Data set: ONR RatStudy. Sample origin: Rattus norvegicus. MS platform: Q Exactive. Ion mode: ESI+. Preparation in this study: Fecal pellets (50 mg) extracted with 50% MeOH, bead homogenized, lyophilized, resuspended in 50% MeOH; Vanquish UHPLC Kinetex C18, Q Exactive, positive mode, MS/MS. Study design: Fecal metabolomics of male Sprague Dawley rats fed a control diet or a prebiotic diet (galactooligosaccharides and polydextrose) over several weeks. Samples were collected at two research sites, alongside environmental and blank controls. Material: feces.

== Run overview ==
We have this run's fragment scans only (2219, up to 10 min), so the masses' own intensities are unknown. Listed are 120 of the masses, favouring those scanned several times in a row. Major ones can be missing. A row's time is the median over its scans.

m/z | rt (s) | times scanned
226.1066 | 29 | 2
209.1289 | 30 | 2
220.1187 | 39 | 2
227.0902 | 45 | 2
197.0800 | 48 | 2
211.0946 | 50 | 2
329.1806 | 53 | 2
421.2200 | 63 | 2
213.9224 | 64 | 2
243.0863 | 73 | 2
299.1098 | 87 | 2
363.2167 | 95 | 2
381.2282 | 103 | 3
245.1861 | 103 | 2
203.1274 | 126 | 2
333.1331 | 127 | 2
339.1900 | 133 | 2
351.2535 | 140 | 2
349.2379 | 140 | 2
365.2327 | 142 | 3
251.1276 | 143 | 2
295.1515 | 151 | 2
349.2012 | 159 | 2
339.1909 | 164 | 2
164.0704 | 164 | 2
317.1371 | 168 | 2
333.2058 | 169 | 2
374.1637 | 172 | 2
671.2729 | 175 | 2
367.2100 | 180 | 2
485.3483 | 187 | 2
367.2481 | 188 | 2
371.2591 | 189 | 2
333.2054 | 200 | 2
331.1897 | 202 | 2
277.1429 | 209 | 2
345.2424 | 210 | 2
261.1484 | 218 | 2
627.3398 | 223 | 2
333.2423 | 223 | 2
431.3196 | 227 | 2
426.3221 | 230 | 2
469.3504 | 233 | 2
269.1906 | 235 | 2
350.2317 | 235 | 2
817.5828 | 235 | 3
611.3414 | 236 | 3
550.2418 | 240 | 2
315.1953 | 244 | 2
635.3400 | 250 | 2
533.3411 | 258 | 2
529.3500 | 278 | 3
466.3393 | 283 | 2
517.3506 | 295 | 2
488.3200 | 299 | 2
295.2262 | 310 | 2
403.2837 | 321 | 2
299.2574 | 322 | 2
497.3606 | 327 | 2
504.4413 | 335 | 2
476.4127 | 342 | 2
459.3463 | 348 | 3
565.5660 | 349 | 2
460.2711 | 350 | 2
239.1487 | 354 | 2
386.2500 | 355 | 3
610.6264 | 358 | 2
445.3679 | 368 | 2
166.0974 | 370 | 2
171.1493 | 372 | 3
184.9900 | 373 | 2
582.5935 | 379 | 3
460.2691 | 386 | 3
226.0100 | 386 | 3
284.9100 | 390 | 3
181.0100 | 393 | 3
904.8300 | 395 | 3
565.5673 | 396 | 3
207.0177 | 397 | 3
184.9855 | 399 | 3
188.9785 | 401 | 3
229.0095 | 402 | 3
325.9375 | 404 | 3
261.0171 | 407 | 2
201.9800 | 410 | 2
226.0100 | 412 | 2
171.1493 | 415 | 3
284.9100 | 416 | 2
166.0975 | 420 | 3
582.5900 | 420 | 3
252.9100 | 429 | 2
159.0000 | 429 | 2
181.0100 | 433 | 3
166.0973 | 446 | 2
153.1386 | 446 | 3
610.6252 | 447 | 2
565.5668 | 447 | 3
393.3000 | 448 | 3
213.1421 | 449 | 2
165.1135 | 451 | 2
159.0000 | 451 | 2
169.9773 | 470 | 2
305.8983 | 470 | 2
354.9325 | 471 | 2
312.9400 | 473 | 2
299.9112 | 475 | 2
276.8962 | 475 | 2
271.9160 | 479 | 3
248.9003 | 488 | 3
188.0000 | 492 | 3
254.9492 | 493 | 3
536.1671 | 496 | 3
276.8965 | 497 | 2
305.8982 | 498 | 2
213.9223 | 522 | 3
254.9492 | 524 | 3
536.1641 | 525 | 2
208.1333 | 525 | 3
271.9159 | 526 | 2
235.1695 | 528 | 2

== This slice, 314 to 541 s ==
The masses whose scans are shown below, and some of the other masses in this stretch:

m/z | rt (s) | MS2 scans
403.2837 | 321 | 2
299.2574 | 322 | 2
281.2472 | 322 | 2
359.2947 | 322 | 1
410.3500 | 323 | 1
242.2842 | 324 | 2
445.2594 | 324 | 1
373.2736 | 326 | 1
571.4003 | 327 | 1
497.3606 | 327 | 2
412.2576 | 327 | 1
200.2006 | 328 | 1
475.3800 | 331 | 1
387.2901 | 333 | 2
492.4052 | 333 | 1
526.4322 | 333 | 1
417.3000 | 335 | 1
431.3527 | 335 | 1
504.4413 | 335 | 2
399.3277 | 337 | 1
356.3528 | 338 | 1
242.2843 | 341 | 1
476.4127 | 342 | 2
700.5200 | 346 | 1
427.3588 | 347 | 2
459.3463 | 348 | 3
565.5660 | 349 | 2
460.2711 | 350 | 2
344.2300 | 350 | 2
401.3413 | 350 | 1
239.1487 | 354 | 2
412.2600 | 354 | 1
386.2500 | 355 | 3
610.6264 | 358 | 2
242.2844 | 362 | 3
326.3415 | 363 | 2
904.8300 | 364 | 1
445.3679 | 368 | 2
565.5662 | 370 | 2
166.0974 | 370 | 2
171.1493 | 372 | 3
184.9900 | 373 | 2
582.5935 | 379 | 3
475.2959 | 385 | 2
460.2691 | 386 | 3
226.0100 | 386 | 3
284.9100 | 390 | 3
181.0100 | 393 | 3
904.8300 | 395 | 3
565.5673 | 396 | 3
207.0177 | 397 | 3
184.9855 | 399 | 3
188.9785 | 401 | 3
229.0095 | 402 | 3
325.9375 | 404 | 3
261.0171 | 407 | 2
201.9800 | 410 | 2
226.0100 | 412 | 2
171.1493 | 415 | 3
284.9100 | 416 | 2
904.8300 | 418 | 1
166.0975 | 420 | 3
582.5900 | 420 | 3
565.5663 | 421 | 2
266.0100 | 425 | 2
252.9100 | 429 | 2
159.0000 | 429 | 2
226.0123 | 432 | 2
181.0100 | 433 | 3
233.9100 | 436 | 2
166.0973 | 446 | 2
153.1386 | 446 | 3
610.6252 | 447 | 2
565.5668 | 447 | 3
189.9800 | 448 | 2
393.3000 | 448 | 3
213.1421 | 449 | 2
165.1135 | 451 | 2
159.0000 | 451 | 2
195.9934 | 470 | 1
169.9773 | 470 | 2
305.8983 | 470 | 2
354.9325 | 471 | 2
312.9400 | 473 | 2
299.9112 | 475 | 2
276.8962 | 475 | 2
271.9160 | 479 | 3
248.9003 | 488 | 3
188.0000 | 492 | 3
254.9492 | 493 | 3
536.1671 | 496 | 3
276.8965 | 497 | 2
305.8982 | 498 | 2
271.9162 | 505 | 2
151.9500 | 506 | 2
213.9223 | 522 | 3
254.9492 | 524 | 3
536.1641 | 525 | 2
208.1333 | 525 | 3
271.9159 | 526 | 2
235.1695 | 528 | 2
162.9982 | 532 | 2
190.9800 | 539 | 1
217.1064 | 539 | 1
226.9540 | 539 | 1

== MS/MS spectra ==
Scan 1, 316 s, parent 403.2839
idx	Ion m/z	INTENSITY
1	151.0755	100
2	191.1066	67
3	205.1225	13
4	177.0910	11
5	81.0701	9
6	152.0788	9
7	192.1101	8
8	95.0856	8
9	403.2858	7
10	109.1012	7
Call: The ion is C25H39O4+. Estimated probability 0.99. Class: Prenol lipids.
Peaks:
403.2858 C25H39O4+ (precursor)
205.1225 C13H17O2+
191.1066 C12H15O2+
177.0910 C11H13O2+
151.0755 C9H11O2+
109.1012 C8H13+
95.0856 C7H11+
81.0701 C6H9+

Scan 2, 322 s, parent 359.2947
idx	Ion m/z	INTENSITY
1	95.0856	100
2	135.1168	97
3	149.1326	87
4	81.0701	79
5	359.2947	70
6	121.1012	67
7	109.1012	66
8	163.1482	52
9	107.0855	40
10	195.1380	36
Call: The ion is C24H39O2+. Estimated probability 1.00. Class: Steroids and steroid derivatives.
Peaks:
359.2947 C24H39O2+ (precursor)
195.1380 C12H19O2+
163.1482 C12H19+
149.1326 C11H17+
135.1168 C10H15+
109.1012 C8H13+
107.0855 C8H11+
95.0856 C7H11+
81.0701 C6H9+

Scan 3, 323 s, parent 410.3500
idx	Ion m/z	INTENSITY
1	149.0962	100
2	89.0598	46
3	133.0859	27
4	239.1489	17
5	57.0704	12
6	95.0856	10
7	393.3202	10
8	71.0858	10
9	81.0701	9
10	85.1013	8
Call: Likely formula C21H44O6 ([M+NH4]+, ion C21H48NO6+). Estimated probability 0.98. Class: Organooxygen compounds.
Structure candidates for C21H44O6 [M+NH4]+, most likely first:
48% 2-[2-[2-[2-(2-undecoxyethoxy)ethoxy]ethoxy]ethoxy]ethanol, CCCCCCCCCCCOCCOCCOCCOCCOCCO
3% CCCCCCC(C)CCCOCCOCCOCCOCCOCCO
49% something else
Peaks:
393.3202 C21H45O6+
239.1489 C10H23O6+
149.0962 C10H13O+
95.0856 C7H11+
85.1013 C6H13+
81.0701 C6H9+
71.0858 C5H11+
57.0704 C4H9+

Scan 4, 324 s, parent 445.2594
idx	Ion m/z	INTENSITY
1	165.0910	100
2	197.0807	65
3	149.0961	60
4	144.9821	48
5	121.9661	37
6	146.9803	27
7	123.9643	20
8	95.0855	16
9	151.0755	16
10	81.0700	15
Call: Tentative composition C26H37O6+. Estimated probability 0.57.
Peaks:
197.0807 C10H13O4+
165.0910 C10H13O2+
151.0755 C9H11O2+
149.0961 C10H13O+
95.0855 C7H11+
81.0700 C6H9+

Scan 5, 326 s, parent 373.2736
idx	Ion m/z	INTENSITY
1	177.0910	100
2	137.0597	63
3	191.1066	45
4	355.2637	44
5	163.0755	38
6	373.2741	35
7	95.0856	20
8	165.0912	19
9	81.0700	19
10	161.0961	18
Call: The ion is C24H37O3+. Estimated probability 0.99.
Peaks:
373.2741 C24H37O3+ (precursor)
355.2637 C24H35O2+
191.1066 C12H15O2+
177.0910 C11H13O2+
165.0912 C10H13O2+
163.0755 C10H11O2+
161.0961 C11H13O+
137.0597 C8H9O2+
95.0856 C7H11+
81.0700 C6H9+

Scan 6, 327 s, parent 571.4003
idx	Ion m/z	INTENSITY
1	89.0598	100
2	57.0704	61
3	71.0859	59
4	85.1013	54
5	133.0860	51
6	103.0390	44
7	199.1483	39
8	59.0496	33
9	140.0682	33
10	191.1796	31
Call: By mass alone: 103.0390 C4H7O3+, 89.0598 C4H9O2+, 85.1013 C6H13+, 71.0859 C5H11+, 59.0496 C3H7O+, 57.0704 C4H9+.

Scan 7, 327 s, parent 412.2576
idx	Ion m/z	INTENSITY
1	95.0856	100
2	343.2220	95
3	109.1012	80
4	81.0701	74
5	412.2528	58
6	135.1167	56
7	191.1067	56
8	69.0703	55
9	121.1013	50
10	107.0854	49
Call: By mass alone: 135.1167 C10H15+, 109.1012 C8H13+, 107.0854 C8H11+, 95.0856 C7H11+, 81.0701 C6H9+, 69.0703 C5H9+.

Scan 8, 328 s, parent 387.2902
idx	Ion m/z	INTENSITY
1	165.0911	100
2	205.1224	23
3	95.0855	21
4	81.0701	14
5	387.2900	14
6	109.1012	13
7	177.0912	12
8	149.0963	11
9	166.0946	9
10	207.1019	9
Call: The ion is C25H39O3+. Estimated probability 0.98.
Peaks:
387.2900 C25H39O3+ (precursor)
207.1019 C12H15O3+
205.1224 C13H17O2+
177.0912 C11H13O2+
165.0911 C10H13O2+
149.0963 C10H13O+
109.1012 C8H13+
95.0855 C7H11+
81.0701 C6H9+

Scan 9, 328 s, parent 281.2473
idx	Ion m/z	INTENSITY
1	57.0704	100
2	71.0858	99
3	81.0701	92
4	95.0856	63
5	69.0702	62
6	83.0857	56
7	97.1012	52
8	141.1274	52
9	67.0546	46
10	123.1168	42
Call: The ion is C18H33O2+. This ion alone may not settle the call. Estimated probability 0.98.
Peaks:
141.1274 C9H17O+
123.1168 C9H15+
97.1012 C7H13+
95.0856 C7H11+
83.0857 C6H11+
81.0701 C6H9+
71.0858 C5H11+
69.0702 C5H9+
67.0546 C5H7+
57.0704 C4H9+

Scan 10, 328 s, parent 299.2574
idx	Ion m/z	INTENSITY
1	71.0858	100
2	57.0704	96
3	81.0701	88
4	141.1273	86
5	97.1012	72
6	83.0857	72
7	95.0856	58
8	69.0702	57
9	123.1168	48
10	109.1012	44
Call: Likely formula C18H34O3 ([M+H]+, ion C18H35O3+). Estimated probability 0.84. Class: Fatty Acyls.
Structure candidates for C18H34O3 [M+H]+, most likely first:
46% 9-Oxooctadecanoic acid, CCCCCCCCCC(=O)CCCCCCCC(=O)O
5% 10-Oxooctadecanoic acid, CCCCCCCCC(=O)CCCCCCCCC(=O)O
4% FA 18:1+1O, CCCCCCCCC1OC1CCCCCCCC(=O)O
45% something else
Peaks:
141.1273 C9H17O+
123.1168 C9H15+
109.1012 C8H13+
97.1012 C7H13+
95.0856 C7H11+
83.0857 C6H11+
81.0701 C6H9+
71.0858 C5H11+
69.0702 C5H9+
57.0704 C4H9+

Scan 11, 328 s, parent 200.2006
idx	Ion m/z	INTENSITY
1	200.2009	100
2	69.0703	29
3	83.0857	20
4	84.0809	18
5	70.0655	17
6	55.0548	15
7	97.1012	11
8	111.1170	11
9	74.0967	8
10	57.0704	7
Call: Likely formula C12H25NO ([M+H]+, ion C12H26NO+). Estimated probability 0.91.
Peaks:
200.2009 C12H26NO+ (precursor)
111.1170 C8H15+
97.1012 C7H13+
84.0809 C5H10N+
83.0857 C6H11+
74.0967 C4H12N+
70.0655 C4H8N+
69.0703 C5H9+
57.0704 C4H9+
55.0548 C4H7+

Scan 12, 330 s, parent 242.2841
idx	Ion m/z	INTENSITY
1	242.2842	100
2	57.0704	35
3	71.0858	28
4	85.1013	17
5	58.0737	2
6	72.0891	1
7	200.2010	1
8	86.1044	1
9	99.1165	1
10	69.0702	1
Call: The ion is C16H36N+. Estimated probability 1.00. Class: Organonitrogen compounds.
Peaks:
242.2842 C16H36N+ (precursor)
85.1013 C6H13+
71.0858 C5H11+
57.0704 C4H9+

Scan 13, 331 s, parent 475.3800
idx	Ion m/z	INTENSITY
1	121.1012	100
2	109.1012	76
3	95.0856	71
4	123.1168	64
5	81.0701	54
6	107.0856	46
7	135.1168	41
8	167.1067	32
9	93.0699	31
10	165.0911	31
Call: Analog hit: Protopanaxadiol | CC(C)=CCCC(C)(O)C1CCC2(C)C1C(O)CC1C3(C)CCC(O)C(C)(C)C3CCC12C | [M+H-H2O]+ | delta +31.9898 | +O2. Ion formula C30H51O4+. Suggests two more oxygens. The scaffold is a hypothesis.
Peaks:
167.1067 C10H15O2+
165.0911 C10H13O2+
135.1168 C10H15+
123.1168 C9H15+
109.1012 C8H13+
107.0856 C8H11+
95.0856 C7H11+
93.0699 C7H9+
81.0701 C6H9+

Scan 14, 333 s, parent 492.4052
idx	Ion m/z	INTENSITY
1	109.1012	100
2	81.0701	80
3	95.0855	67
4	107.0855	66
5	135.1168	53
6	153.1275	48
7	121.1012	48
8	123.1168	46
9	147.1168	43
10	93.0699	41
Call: Likely formula C30H50O4 ([M+NH4]+, ion C30H54NO4+). Estimated probability 0.94. Class: Prenol lipids.
Peaks:
153.1275 C10H17O+
147.1168 C11H15+
135.1168 C10H15+
123.1168 C9H15+
109.1012 C8H13+
107.0855 C8H11+
95.0855 C7H11+
93.0699 C7H9+
81.0701 C6H9+

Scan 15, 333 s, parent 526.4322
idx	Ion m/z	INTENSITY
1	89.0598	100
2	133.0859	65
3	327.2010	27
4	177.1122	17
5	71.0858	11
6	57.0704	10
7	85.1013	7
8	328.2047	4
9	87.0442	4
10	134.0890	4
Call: Likely formula C27H56O8 ([M+NH4]+, ion C27H60NO8+). Estimated probability 0.97. Class: Organooxygen compounds.
Structure candidates for C27H56O8 [M+NH4]+, most likely first:
19% CCCCCCCCCCCCCOCCOCCOCCOCCOCCOCCOCCO
10% CCCCCCCCCCCC(C)OCCOCCOCCOCCOCCOCCOCCO (in silico)
71% something else
Peaks:
327.2010 C14H31O8+
85.1013 C6H13+
71.0858 C5H11+
57.0704 C4H9+

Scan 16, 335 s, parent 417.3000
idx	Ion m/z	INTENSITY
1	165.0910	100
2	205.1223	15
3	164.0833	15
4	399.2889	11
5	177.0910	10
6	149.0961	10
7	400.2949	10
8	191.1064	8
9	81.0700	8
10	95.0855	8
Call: The ion is C26H41O4+. Estimated probability 1.00. Class: Prenol lipids.
Peaks:
399.2889 C26H39O3+
205.1223 C13H17O2+
191.1064 C12H15O2+
177.0910 C11H13O2+
165.0910 C10H13O2+
164.0833 C10H12O2+•
149.0961 C10H13O+
95.0855 C7H11+
81.0700 C6H9+

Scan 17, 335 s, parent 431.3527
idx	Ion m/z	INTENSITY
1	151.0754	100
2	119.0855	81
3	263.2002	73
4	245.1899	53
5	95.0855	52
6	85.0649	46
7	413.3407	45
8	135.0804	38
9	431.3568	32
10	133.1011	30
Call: The ion is C28H47O3+. Estimated probability 0.98.
Peaks:
431.3568 C28H47O3+ (precursor)
413.3407 C28H45O2+
263.2002 C17H27O2+
245.1899 C17H25O+
151.0754 C9H11O2+
135.0804 C9H11O+
133.1011 C10H13+
119.0855 C9H11+
95.0855 C7H11+
85.0649 C5H9O+

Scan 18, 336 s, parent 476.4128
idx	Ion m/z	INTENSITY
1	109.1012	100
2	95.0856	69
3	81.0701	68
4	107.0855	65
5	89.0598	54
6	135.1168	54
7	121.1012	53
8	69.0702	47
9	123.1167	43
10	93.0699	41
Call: Likely formula C30H50O3 ([M+NH4]+, ion C30H54NO3+). Estimated probability 0.93. Class: Prenol lipids.
Peaks:
135.1168 C10H15+
123.1167 C9H15+
109.1012 C8H13+
107.0855 C8H11+
95.0856 C7H11+
93.0699 C7H9+
81.0701 C6H9+
69.0702 C5H9+

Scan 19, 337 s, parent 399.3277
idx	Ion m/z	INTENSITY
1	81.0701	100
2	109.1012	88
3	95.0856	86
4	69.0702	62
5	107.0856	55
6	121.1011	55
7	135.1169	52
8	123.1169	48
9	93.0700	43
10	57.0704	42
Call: The ion is C27H43O2+. Estimated probability 0.98.
Peaks:
135.1169 C10H15+
123.1169 C9H15+
109.1012 C8H13+
107.0856 C8H11+
95.0856 C7H11+
93.0700 C7H9+
81.0701 C6H9+
69.0702 C5H9+
57.0704 C4H9+

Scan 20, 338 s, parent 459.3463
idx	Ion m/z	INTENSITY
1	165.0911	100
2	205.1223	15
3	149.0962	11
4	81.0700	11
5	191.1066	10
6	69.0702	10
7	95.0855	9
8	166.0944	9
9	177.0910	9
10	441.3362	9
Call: The ion is C29H47O4+. Estimated probability 1.00. Class: Prenol lipids.
Peaks:
441.3362 C29H45O3+
205.1223 C13H17O2+
191.1066 C12H15O2+
177.0910 C11H13O2+
165.0911 C10H13O2+
149.0962 C10H13O+
95.0855 C7H11+
81.0700 C6H9+
69.0702 C5H9+

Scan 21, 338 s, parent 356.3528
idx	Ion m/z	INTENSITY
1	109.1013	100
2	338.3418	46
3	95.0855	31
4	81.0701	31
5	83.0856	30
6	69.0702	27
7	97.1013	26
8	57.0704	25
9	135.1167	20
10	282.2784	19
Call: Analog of FA 22:1; mass difference +17.0265, +H3N. That gives C22H46NO2+. Treat the relationship as a lead only.
Peaks:
338.3418 C22H44NO+
135.1167 C10H15+
109.1013 C8H13+
97.1013 C7H13+
95.0855 C7H11+
83.0856 C6H11+
81.0701 C6H9+
69.0702 C5H9+
57.0704 C4H9+

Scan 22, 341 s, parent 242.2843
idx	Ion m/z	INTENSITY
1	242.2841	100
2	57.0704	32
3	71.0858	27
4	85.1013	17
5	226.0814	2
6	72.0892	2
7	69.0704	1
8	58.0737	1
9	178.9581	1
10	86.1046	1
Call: The ion is C16H36N+. Estimated probability 1.00. Class: Organonitrogen compounds. May be an in-source fragment.
Peaks:
242.2841 C16H36N+ (precursor)
85.1013 C6H13+
71.0858 C5H11+
57.0704 C4H9+

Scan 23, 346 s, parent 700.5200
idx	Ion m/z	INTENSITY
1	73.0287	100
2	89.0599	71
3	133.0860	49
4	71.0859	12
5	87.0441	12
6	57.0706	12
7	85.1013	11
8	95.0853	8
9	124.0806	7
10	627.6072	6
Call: Likely formula C35H70O12 ([M+NH4]+, ion C35H74NO12+). Estimated probability 0.94.
Structure candidates for C35H70O12 [M+NH4]+, most likely first:
10% CCCCCCCCCCCCOCCOCCOCCOCCOCCOCCOCCOCCOCCOCCC(=O)OCC
7% CCCCCCCCCCCCCOCCOCCOCCOCCOCCOCCOCCOCCOCCOCCC(=O)OC
83% something else
Peaks:
133.0860 C6H13O3+
95.0853 C7H11+
89.0599 C4H9O2+
87.0441 C4H7O2+
85.1013 C6H13+
73.0287 C3H5O2+
71.0859 C5H11+
57.0706 C4H9+

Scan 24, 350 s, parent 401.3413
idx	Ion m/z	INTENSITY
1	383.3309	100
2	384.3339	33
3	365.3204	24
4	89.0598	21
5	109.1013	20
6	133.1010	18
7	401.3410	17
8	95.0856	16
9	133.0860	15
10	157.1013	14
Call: The ion is C27H45O2+. Estimated probability 1.00.
Structure candidates for C27H44O2 [M+H]+, most likely first:
9% C=C1CCC(O)CC1=CC=C1C(O)CCC2(C)C1CCC2C(C)CCCC(C)C
5% 7-alpha-hydroxy-4-cholesten-3-one, CC(C)CCCC(C)C1CCC2C3C(O)CC4=CC(=O)CCC4(C)C3CCC12C
4% alfacalcidol, C=C1C(=CC=C2CCCC3(C)C2CCC3C(C)CCCC(C)C)CC(O)CC1O
3% Cholesta-5,7-diene-1,3-diol, CC(C)CCCC(C)C1CCC2C3=CC=C4CC(O)CC(O)C4(C)C3CCC21C
79% something else
Peaks:
401.3410 C27H45O2+ (precursor)
383.3309 C27H43O+
365.3204 C27H41+
157.1013 C12H13+
133.1010 C10H13+
109.1013 C8H13+
95.0856 C7H11+

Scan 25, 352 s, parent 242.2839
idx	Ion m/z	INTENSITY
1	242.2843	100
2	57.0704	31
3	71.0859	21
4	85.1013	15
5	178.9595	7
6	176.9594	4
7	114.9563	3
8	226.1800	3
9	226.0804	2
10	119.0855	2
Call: The ion is C16H36N+. Estimated probability 1.00. Class: Organonitrogen compounds.
Peaks:
242.2843 C16H36N+ (precursor)
85.1013 C6H13+
71.0859 C5H11+
57.0704 C4H9+

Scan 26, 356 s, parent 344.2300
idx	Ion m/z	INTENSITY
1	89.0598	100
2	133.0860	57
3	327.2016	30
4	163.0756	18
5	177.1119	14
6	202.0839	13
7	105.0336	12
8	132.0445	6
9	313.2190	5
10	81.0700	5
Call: [M+NH4]+ of C14H30O8: heptaethylene glycol, OCCOCCOCCOCCOCCOCCOCCO, or an isomer much like it. Estimated probability 0.94. Class: Organooxygen compounds.
Structure candidates for C14H30O8 [M+NH4]+, most likely first:
46% heptaethylene glycol, OCCOCCOCCOCCOCCOCCOCCO
54% something else
Peaks:
327.2016 C14H31O8+
177.1119 C8H17O4+
163.0756 C10H11O2+
133.0860 C6H13O3+
105.0336 C7H5O+
89.0598 C4H9O2+
81.0700 C6H9+

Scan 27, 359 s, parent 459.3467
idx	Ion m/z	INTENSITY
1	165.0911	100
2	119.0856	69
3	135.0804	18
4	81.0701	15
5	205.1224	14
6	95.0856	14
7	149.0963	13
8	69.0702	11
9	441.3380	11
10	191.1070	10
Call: The ion is C29H47O4+. Estimated probability 1.00. Class: Prenol lipids.
Peaks:
441.3380 C29H45O3+
205.1224 C13H17O2+
191.1070 C12H15O2+
165.0911 C10H13O2+
149.0963 C10H13O+
135.0804 C9H11O+
119.0856 C9H11+
95.0856 C7H11+
81.0701 C6H9+
69.0702 C5H9+

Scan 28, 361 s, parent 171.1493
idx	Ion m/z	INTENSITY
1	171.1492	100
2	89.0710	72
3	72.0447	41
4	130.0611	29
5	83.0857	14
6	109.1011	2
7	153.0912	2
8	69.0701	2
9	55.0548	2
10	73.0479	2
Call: Likely formula C9H18N2O ([M+H]+, ion C9H19N2O+). Estimated probability 0.91.
Structure candidates for C9H18N2O [M+H]+, most likely first:
10% 3-Cyclohexyl-1,1-dimethylurea, CN(C)C(=O)NC1CCCCC1
90% something else
Peaks:
171.1492 C9H19N2O+ (precursor)
89.0710 C3H9N2O+
83.0857 C6H11+
72.0447 C3H6NO+

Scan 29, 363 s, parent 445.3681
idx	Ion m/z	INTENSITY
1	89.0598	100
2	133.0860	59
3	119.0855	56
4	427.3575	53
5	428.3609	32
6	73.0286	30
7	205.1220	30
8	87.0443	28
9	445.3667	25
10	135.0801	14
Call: The ion is C29H49O3+. Estimated probability 0.97.
Structure candidates for C29H48O3 [M+H]+, most likely first:
7% CC(C)=CCCC(C)CCCC(C)CCCC(C)(O)CCC1=C(C)C(=O)C(C)=C(C)C1=O
4% Cc1c(C)c2c(c(C=O)c1O)CCC(C)(CCCC(C)CCCC(C)CCCC(C)C)O2
89% something else
Peaks:
445.3667 C29H49O3+ (precursor)
427.3575 C29H47O2+
205.1220 C13H17O2+
135.0801 C9H11O+
119.0855 C9H11+
87.0443 C4H7O2+
73.0286 C3H5O2+

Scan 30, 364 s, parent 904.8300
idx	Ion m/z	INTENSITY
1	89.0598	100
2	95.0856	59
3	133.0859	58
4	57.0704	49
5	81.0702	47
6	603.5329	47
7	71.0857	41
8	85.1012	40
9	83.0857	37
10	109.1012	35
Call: triacylglycerol; TG 54:2; C57H106O6; [M+NH4]+.
Peaks:
603.5329 C39H71O4+
109.1012 C8H13+
95.0856 C7H11+
85.1012 C6H13+
83.0857 C6H11+
81.0702 C6H9+
71.0857 C5H11+
57.0704 C4H9+

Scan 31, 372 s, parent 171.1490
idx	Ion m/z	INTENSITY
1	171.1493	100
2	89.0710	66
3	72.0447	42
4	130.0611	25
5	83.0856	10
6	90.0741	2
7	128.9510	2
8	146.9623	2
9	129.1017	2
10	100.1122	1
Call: Likely formula C9H18N2O ([M+H]+, ion C9H19N2O+). Estimated probability 0.91.
Structure candidates for C9H18N2O [M+H]+, most likely first:
10% 3-Cyclohexyl-1,1-dimethylurea, CN(C)C(=O)NC1CCCCC1
90% something else
Peaks:
171.1493 C9H19N2O+ (precursor)
89.0710 C3H9N2O+
83.0856 C6H11+
72.0447 C3H6NO+

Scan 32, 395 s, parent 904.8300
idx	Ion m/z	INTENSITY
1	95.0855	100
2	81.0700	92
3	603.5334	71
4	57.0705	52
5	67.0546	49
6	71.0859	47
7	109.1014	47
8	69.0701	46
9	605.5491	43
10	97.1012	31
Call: The ion is C57H110NO6+. Estimated probability 1.00. Class: Glycerolipids.
Peaks:
605.5491 C39H73O4+
603.5334 C39H71O4+
109.1014 C8H13+
97.1012 C7H13+
95.0855 C7H11+
81.0700 C6H9+
71.0859 C5H11+
69.0701 C5H9+
67.0546 C5H7+
57.0705 C4H9+

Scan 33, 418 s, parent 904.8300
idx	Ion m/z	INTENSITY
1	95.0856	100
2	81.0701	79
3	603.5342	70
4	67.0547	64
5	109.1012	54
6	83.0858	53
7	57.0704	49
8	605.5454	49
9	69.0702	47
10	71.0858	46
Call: Level 3: TG 54:2 | C57H106O6 | [M+NH4]+. Sum composition; the individual chains are not resolved.
Peaks:
603.5342 C39H71O4+
109.1012 C8H13+
95.0856 C7H11+
83.0858 C6H11+
81.0701 C6H9+
71.0858 C5H11+
69.0702 C5H9+
67.0547 C5H7+
57.0704 C4H9+

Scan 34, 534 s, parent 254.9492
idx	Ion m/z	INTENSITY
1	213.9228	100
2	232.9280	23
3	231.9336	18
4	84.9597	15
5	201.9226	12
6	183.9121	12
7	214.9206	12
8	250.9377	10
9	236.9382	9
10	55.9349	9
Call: Reads as inorganic or metal-containing ion. Estimated probability 0.80.

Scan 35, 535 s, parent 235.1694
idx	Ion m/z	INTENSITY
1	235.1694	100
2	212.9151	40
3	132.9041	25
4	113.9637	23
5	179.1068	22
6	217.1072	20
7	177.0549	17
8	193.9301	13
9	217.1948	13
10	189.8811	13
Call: Tentative composition C15H23O2+. This scan alone may not settle the call. Some main peaks are unassigned, so the spectrum may be mixed.

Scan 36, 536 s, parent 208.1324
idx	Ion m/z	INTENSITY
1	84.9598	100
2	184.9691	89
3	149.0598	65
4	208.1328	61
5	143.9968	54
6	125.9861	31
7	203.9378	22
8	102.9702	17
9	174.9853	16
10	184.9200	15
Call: Tentative composition C12H18NO2+. This spectrum alone may not be enough to confirm it. Some main peaks are unassigned, so the spectrum may be mixed.

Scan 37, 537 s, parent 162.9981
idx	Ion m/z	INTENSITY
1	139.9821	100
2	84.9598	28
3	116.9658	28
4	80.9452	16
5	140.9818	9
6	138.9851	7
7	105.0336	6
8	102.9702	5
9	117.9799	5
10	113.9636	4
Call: Reads as inorganic or metal-containing ion. Estimated probability 0.80.

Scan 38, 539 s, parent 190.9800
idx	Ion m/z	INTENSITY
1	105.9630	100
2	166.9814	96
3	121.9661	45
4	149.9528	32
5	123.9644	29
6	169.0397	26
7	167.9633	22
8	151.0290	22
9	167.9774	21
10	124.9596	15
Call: Reads as inorganic or metal-containing ion. Estimated probability 0.80.

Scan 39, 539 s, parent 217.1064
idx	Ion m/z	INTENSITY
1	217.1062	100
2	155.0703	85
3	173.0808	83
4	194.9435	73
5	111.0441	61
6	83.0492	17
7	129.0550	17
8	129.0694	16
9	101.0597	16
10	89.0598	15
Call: [M+H]+ of C10H16O5; a weak lead is Lactone G (AA-DEG), O=C1CCCCC(=O)OCCOCCO1 or something close to it. Estimated probability 0.58.
Structure candidates for C10H16O5 [M+H]+, most likely first:
44% Lactone G (AA-DEG), O=C1CCCCC(=O)OCCOCCO1
56% something else
Peaks:
217.1062 C10H17O5+ (precursor)
173.0808 C8H13O4+
155.0703 C8H11O3+
129.0550 C6H9O3+
111.0441 C6H7O2+
101.0597 C5H9O2+
89.0598 C4H9O2+
83.0492 C5H7O+

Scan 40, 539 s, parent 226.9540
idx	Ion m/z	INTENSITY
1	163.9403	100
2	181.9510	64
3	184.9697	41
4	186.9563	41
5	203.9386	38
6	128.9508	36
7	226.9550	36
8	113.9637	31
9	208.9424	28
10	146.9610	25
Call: Reads as salt cluster ion. Estimated probability 0.80.

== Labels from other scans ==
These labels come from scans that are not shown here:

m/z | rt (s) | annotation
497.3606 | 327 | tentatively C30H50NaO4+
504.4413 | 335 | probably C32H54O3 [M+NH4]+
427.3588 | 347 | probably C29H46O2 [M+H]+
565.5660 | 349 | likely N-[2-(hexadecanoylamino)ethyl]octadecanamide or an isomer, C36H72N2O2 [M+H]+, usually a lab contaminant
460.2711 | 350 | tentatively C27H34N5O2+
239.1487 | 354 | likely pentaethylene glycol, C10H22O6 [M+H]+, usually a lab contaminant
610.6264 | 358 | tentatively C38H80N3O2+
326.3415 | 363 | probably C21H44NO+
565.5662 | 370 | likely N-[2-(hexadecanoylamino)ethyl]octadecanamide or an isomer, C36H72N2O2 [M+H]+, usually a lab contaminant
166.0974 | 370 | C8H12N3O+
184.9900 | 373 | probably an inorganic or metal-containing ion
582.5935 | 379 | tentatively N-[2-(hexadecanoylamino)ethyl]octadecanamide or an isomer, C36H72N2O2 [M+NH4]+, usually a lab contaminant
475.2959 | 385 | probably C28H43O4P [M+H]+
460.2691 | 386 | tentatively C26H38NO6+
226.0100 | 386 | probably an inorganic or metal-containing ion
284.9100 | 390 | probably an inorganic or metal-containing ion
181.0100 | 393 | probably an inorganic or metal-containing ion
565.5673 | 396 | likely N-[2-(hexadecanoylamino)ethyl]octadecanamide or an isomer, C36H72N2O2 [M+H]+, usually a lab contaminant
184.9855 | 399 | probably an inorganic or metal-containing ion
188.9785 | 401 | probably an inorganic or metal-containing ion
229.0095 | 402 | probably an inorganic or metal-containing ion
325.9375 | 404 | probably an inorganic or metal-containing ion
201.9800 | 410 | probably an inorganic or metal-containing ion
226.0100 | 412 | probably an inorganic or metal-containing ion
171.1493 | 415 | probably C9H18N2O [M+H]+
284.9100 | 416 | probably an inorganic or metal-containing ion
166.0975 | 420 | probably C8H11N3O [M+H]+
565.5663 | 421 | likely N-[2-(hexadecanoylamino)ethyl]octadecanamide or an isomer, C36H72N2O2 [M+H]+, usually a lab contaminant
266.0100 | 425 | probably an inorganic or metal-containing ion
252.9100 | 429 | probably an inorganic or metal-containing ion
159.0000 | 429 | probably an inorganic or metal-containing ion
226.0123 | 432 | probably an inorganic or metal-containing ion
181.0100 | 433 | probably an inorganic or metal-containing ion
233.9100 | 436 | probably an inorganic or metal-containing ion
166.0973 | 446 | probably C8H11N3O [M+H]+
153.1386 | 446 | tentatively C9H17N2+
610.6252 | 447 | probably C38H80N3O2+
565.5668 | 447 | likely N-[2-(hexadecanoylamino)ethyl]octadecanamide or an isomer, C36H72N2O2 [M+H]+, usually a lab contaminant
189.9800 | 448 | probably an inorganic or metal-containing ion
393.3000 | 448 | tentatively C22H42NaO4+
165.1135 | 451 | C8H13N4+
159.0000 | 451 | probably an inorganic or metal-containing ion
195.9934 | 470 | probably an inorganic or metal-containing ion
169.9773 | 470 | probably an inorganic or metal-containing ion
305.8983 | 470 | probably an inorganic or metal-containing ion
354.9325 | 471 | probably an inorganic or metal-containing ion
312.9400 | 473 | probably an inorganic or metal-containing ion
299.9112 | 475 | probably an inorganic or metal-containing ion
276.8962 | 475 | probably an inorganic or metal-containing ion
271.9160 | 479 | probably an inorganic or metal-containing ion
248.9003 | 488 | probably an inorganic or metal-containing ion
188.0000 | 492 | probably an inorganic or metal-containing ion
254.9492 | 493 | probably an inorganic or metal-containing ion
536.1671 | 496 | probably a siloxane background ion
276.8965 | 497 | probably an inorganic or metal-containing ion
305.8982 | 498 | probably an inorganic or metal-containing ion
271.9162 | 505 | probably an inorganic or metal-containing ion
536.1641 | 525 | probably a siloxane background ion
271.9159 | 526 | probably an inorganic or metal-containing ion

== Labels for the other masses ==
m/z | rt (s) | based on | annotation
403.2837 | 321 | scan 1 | C25H39O4+
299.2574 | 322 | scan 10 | probably C18H34O3 [M+H]+
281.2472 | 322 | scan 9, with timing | probably [M+H-H2O]+ of the molecule that gives 299.2574 (C18H34O3)
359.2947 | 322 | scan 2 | C24H39O2+
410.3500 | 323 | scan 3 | probably C21H44O6 [M+NH4]+
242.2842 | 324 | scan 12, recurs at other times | C16H36N+ (perhaps background, or a peak's tail)
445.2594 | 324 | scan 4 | tentatively C26H37O6+
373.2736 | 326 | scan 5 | C24H37O3+
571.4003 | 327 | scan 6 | unknown
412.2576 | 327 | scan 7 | unknown
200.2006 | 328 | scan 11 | probably C12H25NO [M+H]+
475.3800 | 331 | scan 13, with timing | probably [M+H]+ of the molecule that gives 492.4052 (C30H50O4)
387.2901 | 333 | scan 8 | C25H39O3+
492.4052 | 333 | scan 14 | probably C30H50O4 [M+NH4]+
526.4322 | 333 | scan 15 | probably C27H56O8 [M+NH4]+
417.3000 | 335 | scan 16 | C26H41O4+
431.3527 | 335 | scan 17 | C28H47O3+
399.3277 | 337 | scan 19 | C27H43O2+
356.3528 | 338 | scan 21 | C22H46NO2+
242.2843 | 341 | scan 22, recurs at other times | C16H36N+ (perhaps background, or a peak's tail)
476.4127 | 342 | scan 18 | probably C30H50O3 [M+NH4]+
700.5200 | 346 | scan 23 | probably C35H70O12 [M+NH4]+
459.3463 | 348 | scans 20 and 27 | C29H47O4+
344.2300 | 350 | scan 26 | heptaethylene glycol or an isomer, C14H30O8 [M+NH4]+, usually a lab contaminant
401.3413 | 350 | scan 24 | C27H45O2+
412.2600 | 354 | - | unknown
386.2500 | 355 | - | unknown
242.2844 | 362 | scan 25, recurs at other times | C16H36N+ (perhaps background, or a peak's tail)
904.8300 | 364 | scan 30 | TG 54:2, C57H106O6 [M+NH4]+
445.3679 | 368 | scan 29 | C29H49O3+
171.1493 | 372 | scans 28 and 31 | probably C9H18N2O [M+H]+
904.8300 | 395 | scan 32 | C57H110NO6+
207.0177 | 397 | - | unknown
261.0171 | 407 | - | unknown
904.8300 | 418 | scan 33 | TG 54:2, C57H106O6 [M+NH4]+
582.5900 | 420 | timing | probably [M+NH4]+ of the molecule that gives 565.5663 (likely N-[2-(hexadecanoylamino)ethyl]octadecanamide or an isomer), usually a lab contaminant
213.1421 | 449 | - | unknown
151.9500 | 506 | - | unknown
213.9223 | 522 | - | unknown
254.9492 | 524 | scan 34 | probably an inorganic or metal-containing ion
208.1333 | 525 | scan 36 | tentatively C12H18NO2+ (the spectrum may be mixed)
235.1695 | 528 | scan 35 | tentatively C15H23O2+ (the spectrum may be mixed)
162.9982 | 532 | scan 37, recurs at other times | probably an inorganic or metal-containing ion (perhaps background, or a peak's tail)
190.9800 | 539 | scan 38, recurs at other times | probably an inorganic or metal-containing ion (perhaps background, or a peak's tail)
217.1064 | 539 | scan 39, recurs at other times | tentatively Lactone G (AA-DEG) or an isomer, C10H16O5 [M+H]+, usually a lab contaminant (perhaps background, or a peak's tail)
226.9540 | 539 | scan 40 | probably a salt cluster ion

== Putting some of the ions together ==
- At 322 s, 2 masses probably come from one molecule, C18H34O3: 299.2574 [M+H]+ and 281.2472 [M+H-H2O]+.
- At 333 s, 2 masses probably come from one molecule, C30H50O4: 492.4052 [M+NH4]+ and 475.3800 [M+H]+.
- At 421 s, 2 masses probably come from one molecule, likely N-[2-(hexadecanoylamino)ethyl]octadecanamide or an isomer (C36H72N2O2), usually a lab contaminant: 565.5663 [M+H]+ and 582.5900 [M+NH4]+.